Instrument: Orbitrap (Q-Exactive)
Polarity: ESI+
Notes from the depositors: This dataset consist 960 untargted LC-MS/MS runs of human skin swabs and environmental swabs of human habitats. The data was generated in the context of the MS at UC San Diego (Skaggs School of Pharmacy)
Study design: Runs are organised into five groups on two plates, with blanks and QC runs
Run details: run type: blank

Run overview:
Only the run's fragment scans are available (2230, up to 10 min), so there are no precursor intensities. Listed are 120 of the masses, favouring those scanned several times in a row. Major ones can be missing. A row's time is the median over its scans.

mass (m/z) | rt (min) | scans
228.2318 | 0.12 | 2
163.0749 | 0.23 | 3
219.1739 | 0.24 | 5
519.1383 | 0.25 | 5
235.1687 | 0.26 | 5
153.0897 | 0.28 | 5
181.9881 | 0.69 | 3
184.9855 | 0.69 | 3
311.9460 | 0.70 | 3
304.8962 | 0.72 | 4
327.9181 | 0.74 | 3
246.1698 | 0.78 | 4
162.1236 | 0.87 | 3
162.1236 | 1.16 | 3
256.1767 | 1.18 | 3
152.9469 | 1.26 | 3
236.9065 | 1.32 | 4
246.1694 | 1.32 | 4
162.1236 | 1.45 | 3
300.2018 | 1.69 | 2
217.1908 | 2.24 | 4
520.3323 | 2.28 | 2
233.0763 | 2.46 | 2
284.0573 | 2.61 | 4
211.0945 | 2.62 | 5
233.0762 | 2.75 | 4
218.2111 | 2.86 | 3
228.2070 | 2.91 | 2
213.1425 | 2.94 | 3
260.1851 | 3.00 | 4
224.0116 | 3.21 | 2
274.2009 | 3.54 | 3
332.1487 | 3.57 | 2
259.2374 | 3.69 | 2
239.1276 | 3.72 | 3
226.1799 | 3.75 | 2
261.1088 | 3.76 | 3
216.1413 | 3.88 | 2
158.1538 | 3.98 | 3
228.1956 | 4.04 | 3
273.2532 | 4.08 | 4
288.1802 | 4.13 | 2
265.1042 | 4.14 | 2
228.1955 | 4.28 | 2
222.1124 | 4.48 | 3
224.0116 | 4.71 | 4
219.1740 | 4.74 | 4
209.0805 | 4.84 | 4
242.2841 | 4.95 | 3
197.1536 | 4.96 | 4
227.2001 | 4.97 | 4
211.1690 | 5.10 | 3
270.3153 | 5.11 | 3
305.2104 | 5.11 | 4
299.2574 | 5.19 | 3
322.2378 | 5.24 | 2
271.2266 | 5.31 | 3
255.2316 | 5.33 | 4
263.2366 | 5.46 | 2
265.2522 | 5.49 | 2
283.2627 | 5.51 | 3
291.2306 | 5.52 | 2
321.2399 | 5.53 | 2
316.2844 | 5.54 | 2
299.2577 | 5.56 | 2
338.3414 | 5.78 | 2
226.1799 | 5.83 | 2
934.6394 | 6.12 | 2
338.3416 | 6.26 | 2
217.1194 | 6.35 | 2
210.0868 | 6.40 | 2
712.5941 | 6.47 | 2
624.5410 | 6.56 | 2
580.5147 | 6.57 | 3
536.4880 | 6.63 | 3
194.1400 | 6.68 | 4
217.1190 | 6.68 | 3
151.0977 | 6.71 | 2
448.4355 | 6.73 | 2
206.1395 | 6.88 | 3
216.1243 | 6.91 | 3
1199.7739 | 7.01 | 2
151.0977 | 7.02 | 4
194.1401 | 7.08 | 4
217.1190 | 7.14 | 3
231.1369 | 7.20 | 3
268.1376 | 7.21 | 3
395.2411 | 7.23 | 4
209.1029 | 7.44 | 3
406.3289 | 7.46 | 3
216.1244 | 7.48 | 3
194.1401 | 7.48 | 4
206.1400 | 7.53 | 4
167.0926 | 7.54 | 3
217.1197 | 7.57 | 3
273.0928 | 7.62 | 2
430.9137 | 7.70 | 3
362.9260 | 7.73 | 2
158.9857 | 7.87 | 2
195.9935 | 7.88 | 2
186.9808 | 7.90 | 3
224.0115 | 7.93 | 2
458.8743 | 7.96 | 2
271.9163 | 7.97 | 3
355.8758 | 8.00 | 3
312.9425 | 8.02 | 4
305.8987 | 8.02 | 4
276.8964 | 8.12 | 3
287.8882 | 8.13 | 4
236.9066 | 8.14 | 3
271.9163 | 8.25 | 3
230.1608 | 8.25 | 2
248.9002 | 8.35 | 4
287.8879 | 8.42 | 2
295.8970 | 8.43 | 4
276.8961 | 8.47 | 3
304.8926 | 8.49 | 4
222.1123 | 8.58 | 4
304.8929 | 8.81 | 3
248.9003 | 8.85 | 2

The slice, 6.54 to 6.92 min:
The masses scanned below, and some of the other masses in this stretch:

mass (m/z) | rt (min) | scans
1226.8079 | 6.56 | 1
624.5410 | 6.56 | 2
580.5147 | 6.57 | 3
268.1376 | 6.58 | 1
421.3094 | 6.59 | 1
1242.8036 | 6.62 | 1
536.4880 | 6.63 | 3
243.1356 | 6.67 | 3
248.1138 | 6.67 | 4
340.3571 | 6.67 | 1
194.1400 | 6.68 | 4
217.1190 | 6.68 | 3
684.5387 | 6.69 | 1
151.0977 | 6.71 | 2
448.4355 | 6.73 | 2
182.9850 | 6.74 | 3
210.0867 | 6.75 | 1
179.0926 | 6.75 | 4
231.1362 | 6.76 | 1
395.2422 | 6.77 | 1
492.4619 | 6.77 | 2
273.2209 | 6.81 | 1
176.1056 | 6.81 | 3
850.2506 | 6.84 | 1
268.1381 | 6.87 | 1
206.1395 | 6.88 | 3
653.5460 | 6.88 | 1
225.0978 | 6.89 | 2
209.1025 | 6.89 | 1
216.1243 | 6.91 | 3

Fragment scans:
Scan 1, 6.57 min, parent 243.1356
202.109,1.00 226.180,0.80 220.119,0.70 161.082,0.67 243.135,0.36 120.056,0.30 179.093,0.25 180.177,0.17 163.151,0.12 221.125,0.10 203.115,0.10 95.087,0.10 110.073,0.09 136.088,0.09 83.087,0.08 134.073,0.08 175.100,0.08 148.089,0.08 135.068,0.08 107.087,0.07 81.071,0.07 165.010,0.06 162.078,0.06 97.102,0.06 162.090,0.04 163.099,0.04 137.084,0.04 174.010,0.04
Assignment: Composition C12H15N6+; not identified further. This ion alone may not settle the call.

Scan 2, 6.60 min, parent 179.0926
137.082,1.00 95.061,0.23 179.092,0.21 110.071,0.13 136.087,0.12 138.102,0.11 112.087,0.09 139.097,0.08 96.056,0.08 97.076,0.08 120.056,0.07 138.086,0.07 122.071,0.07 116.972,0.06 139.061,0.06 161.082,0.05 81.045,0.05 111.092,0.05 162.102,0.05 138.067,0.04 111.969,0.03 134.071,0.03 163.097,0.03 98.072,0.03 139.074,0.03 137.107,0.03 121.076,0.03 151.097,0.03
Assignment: Likely formula C8H10N4O ([M+H]+, ion C8H11N4O+).
Assigned peaks: m/z 81.045 C4H5N2+ (loss of C4H6N2O); m/z 95.061 C5H7N2+ (loss of C3H4N2O); m/z 96.056 C4H6N3+ (loss of C4H5NO); m/z 97.076 C5H9N2+ (loss of C3H2N2O); m/z 110.071 C5H8N3+ (loss of C3H3NO); m/z 111.092 C6H11N2+ (loss of C2N2O); m/z 112.087 C5H10N3+ (loss of C3HNO); m/z 120.056 C6H6N3+ (loss of C2H5NO); m/z 122.071 C6H8N3+ (loss of C2H3NO); m/z 136.087 C7H10N3+ (loss of HNCO); m/z 137.082 C6H9N4+ (loss of C2H2O); m/z 138.067 C6H8N3O+ (loss of C2H3N); m/z 139.061 C5H7N4O+ (loss of C3H4); m/z 161.082 C8H9N4+ (loss of H2O); m/z 179.092 C8H11N4O+ (precursor)

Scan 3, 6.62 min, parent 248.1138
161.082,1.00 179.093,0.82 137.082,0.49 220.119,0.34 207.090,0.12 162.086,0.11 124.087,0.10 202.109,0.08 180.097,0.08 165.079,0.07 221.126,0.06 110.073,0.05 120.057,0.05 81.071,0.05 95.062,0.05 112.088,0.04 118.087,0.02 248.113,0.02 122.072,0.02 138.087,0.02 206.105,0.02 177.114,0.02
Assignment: Tentative composition C11H14N5O2+.
Assigned peaks: m/z 124.087 C6H10N3+; m/z 137.082 C6H9N4+; m/z 161.082 C8H9N4+ (loss of C3H5NO2); m/z 179.093 C8H11N4O+ (loss of C3H3NO); m/z 202.109 C10H12N5+ (loss of CH2O2); m/z 220.119 C10H14N5O+ (loss of CO); m/z 248.113 C11H14N5O2+ (precursor)

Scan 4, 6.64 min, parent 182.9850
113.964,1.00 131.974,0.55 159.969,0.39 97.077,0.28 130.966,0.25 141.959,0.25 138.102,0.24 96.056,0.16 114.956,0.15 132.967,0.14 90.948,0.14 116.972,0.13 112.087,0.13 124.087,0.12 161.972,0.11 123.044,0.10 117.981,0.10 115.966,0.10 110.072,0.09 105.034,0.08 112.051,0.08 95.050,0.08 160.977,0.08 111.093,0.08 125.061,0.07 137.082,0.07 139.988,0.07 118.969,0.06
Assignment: Reads as inorganic or metal-containing ion. This scan alone may not settle the call.

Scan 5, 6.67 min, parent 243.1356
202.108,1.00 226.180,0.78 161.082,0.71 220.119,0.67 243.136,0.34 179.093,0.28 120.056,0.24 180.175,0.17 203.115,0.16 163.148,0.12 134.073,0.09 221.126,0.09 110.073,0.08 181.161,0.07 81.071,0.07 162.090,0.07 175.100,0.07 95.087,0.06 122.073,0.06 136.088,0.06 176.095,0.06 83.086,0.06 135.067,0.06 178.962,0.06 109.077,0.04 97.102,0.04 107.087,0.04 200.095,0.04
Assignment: Composition C12H15N6+; not identified further. This ion alone may not settle the call.

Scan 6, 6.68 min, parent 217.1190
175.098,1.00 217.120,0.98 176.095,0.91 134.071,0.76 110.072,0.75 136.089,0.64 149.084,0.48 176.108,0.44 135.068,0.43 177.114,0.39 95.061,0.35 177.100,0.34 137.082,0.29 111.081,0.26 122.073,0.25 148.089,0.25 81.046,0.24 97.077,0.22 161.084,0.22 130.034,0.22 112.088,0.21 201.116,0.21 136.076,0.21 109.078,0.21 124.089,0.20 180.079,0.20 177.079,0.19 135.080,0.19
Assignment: Tentative composition C10H13N6+. This scan alone may not settle the call.

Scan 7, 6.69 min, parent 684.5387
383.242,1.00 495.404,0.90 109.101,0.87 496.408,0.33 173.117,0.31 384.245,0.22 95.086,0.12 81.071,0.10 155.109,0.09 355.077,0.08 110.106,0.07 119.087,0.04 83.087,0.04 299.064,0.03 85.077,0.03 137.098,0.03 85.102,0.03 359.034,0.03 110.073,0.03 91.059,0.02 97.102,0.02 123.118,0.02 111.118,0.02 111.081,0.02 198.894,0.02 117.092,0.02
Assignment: Tentative composition C39H74NO8+.
Assigned peaks: m/z 95.086 C7H11+; m/z 109.101 C8H13+; m/z 173.117 C9H17O3+; m/z 495.404 C30H55O5+

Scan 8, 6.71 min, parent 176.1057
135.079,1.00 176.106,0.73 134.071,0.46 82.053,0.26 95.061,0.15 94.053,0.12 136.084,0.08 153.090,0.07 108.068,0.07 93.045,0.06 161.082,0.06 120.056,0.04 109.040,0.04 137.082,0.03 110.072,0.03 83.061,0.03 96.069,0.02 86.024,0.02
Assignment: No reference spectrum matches. No formula scored well. By mass alone: 134.071 C7H8N3+.

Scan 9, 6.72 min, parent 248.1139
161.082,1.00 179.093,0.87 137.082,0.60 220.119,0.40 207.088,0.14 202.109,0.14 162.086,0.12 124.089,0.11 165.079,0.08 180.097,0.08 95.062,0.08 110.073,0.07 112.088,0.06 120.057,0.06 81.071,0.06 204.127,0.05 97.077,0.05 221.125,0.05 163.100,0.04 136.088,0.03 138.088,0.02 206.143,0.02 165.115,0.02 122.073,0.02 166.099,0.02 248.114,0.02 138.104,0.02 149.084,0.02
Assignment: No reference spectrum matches. No formula scored well. Mass differences fit CO to 220.119, CH2O2 to 202.109. By mass alone: 137.082 C6H9N4+.

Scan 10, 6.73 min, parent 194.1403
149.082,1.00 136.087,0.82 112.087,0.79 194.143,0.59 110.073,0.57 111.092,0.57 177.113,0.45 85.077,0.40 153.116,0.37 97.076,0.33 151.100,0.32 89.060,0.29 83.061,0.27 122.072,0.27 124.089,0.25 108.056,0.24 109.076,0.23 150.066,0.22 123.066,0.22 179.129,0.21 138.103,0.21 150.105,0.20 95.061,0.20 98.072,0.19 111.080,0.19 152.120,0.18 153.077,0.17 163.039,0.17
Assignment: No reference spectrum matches. Candidate ion formulas, none certain: C9H16N5+ 0.66. If C9H16N5+: fragments: 149.082 C7H9N4+, 138.103 C7H12N3+, 136.087 C7H10N3+, 123.066 C5H7N4+, 122.072 C6H8N3+, 112.087 C5H10N3+, 111.092 C6H11N2+, 109.076 C6H9N2+, 108.056 C5H6N3+, 98.072 C4H8N3+, 97.076 C5H9N2+, 95.061 C5H7N2+, 85.077 C4H9N2+, 83.061 C4H7N2+. Mass differences fit C2H7N to 149.082.

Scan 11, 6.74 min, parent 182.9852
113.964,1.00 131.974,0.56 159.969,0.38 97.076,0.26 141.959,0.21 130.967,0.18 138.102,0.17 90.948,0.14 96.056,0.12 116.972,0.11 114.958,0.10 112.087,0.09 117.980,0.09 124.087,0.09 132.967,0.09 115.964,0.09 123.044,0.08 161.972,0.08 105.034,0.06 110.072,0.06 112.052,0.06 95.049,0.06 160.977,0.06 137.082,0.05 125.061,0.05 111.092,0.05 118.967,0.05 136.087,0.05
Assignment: Reads as inorganic or metal-containing ion.

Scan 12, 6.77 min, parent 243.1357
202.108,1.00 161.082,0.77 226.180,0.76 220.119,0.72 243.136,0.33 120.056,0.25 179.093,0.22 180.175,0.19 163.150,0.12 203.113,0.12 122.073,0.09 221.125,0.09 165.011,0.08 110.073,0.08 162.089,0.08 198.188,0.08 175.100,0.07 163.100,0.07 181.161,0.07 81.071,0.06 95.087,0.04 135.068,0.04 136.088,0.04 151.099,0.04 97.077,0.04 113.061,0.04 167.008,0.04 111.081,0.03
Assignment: Tentative composition C12H15N6+. This ion alone may not settle the call.

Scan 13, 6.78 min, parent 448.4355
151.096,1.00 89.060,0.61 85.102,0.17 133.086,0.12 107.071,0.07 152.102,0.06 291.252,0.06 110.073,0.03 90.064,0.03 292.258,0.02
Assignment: Likely formula C26H54O4 ([M+NH4]+, ion C26H58NO4+). Likely class: Organooxygen compounds.
Assigned peaks: m/z 85.102 C6H13+; m/z 107.071 C4H11O3+; m/z 151.096 C6H15O4+

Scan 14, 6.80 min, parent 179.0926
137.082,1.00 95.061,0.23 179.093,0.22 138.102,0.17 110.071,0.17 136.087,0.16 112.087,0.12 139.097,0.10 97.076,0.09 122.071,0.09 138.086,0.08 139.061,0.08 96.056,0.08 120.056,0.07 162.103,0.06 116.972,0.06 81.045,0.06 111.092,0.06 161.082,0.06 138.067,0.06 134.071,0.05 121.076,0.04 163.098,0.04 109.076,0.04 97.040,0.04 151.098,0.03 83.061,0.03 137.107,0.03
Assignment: Likely formula C8H10N4O ([M+H]+, ion C8H11N4O+).
Assigned peaks: m/z 81.045 C4H5N2+ (loss of C4H6N2O); m/z 95.061 C5H7N2+ (loss of C3H4N2O); m/z 96.056 C4H6N3+ (loss of C4H5NO); m/z 97.076 C5H9N2+ (loss of C3H2N2O); m/z 110.071 C5H8N3+ (loss of C3H3NO); m/z 111.092 C6H11N2+ (loss of C2N2O); m/z 112.087 C5H10N3+ (loss of C3HNO); m/z 120.056 C6H6N3+ (loss of C2H5NO); m/z 121.076 C7H9N2+ (loss of CH2N2O); m/z 122.071 C6H8N3+ (loss of C2H3NO); m/z 134.071 C7H8N3+ (loss of CH3NO); m/z 136.087 C7H10N3+ (loss of HNCO); m/z 137.082 C6H9N4+ (loss of C2H2O); m/z 138.067 C6H8N3O+ (loss of C2H3N); m/z 139.061 C5H7N4O+ (loss of C3H4); m/z 161.082 C8H9N4+ (loss of H2O); m/z 179.093 C8H11N4O+ (precursor)

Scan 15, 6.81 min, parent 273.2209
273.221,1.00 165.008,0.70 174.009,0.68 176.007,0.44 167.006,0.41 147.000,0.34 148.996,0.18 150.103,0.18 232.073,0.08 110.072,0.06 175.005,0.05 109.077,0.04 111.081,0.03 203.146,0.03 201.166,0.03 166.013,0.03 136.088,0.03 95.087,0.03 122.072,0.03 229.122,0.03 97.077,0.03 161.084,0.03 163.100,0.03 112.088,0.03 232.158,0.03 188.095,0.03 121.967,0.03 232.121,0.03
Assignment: Tentative composition C19H29O+. This scan alone may not settle the call. Much of the strong signal is not assigned to this ion.

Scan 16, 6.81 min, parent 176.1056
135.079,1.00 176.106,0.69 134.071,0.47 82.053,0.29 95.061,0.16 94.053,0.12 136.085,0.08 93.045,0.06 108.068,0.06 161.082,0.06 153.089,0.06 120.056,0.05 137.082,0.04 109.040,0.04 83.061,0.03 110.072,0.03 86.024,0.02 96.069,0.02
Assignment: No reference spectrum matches. No formula scored well. By mass alone: 134.071 C7H8N3+.

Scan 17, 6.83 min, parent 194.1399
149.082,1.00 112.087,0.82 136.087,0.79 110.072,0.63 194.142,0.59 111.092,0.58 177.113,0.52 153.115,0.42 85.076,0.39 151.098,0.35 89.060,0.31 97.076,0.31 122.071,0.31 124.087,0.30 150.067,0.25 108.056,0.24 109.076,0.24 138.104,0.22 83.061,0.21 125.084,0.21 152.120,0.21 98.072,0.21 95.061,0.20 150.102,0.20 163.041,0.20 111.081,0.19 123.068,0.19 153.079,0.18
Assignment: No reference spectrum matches. No formula scored well. Mass differences fit NH3 to 177.113, C2H7N to 149.082. By mass alone: 150.102 C8H12N3+, 149.082 C7H9N4+, 124.087 C6H10N3+, 122.071 C6H8N3+, 112.087 C5H10N3+, 111.092 C6H11N2+, 110.072 C5H8N3+, 109.076 C6H9N2+, 108.056 C5H6N3+, 98.072 C4H8N3+, 97.076 C5H9N2+, 95.061 C5H7N2+, 89.060 C4H9O2+, 85.076 C4H9N2+, 83.061 C4H7N2+.

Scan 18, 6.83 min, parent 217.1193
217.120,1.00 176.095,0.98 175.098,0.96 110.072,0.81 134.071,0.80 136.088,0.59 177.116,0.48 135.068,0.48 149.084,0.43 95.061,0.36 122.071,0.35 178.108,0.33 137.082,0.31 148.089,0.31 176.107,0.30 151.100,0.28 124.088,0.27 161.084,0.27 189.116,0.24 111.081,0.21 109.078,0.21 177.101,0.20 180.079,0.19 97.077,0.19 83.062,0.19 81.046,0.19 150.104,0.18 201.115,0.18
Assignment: Tentative composition C10H13N6+. This scan alone may not settle the call.

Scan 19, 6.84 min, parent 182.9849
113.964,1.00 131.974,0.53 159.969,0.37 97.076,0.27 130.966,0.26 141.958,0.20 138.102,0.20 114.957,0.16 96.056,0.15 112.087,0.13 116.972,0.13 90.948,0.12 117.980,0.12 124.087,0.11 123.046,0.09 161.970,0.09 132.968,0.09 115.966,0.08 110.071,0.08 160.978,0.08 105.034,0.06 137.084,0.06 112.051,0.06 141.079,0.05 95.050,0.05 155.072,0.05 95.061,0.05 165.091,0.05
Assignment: Reads as inorganic or metal-containing ion.

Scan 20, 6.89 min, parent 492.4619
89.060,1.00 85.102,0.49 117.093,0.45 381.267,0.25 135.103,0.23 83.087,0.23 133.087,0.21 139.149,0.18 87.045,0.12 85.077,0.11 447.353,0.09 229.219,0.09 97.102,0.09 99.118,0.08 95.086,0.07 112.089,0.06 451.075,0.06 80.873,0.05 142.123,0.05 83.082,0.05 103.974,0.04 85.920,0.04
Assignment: Likely formula C28H58O5 ([M+NH4]+, ion C28H62NO5+).
Ranked candidates for C28H58O5 [M+NH4]+: 2-[2-[2-(2-icosoxyethoxy)ethoxy]ethoxy]ethanol, CCCCCCCCCCCCCCCCCCCCOCCOCCOCCOCCO (0.08); 1-[2-[2-[2-(2-decoxyethoxy)ethoxy]ethoxy]ethoxy]decane, CCCCCCCCCCOCCOCCOCCOCCOCCCCCCCCCC (0.04); none of these (0.88)
Assigned peaks: m/z 85.102 C6H13+; m/z 87.045 C4H7O2+; m/z 95.086 C7H11+; m/z 97.102 C7H13+; m/z 99.118 C7H15+; m/z 139.149 C10H19+

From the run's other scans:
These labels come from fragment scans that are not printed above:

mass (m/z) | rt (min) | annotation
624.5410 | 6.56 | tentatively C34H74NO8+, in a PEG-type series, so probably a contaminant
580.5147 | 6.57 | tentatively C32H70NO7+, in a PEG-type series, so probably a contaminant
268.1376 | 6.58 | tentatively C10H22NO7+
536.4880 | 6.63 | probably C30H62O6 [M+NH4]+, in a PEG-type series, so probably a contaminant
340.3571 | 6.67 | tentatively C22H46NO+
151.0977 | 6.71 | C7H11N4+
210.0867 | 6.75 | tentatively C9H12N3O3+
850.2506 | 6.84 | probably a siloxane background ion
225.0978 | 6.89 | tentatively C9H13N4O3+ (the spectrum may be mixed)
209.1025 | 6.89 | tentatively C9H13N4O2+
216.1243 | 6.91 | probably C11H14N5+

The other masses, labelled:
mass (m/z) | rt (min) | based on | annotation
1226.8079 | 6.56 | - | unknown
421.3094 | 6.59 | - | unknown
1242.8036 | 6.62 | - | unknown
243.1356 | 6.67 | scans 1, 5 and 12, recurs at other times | probably C12H15N6+ (perhaps background, or a peak's tail)
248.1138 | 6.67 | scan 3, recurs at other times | tentatively C11H14N5O2+ (perhaps background, or a peak's tail)
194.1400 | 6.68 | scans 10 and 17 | unknown
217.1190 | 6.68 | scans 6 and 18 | tentatively C10H13N6+
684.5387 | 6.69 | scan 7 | tentatively C39H74NO8+
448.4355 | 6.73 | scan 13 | probably C26H54O4 [M+NH4]+, in a PEG-type series, so probably a contaminant
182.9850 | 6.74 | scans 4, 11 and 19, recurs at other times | probably an inorganic or metal-containing ion (perhaps background, or a peak's tail)
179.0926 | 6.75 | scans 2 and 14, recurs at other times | probably C8H10N4O [M+H]+ (perhaps background, or a peak's tail)
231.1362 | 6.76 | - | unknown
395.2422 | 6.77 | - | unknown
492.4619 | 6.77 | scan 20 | probably C28H58O5 [M+NH4]+, in a PEG-type series, so probably a contaminant
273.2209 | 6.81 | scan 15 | tentatively C19H29O+ (the spectrum may be mixed)
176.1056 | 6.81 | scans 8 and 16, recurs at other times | unknown (perhaps background, or a peak's tail)
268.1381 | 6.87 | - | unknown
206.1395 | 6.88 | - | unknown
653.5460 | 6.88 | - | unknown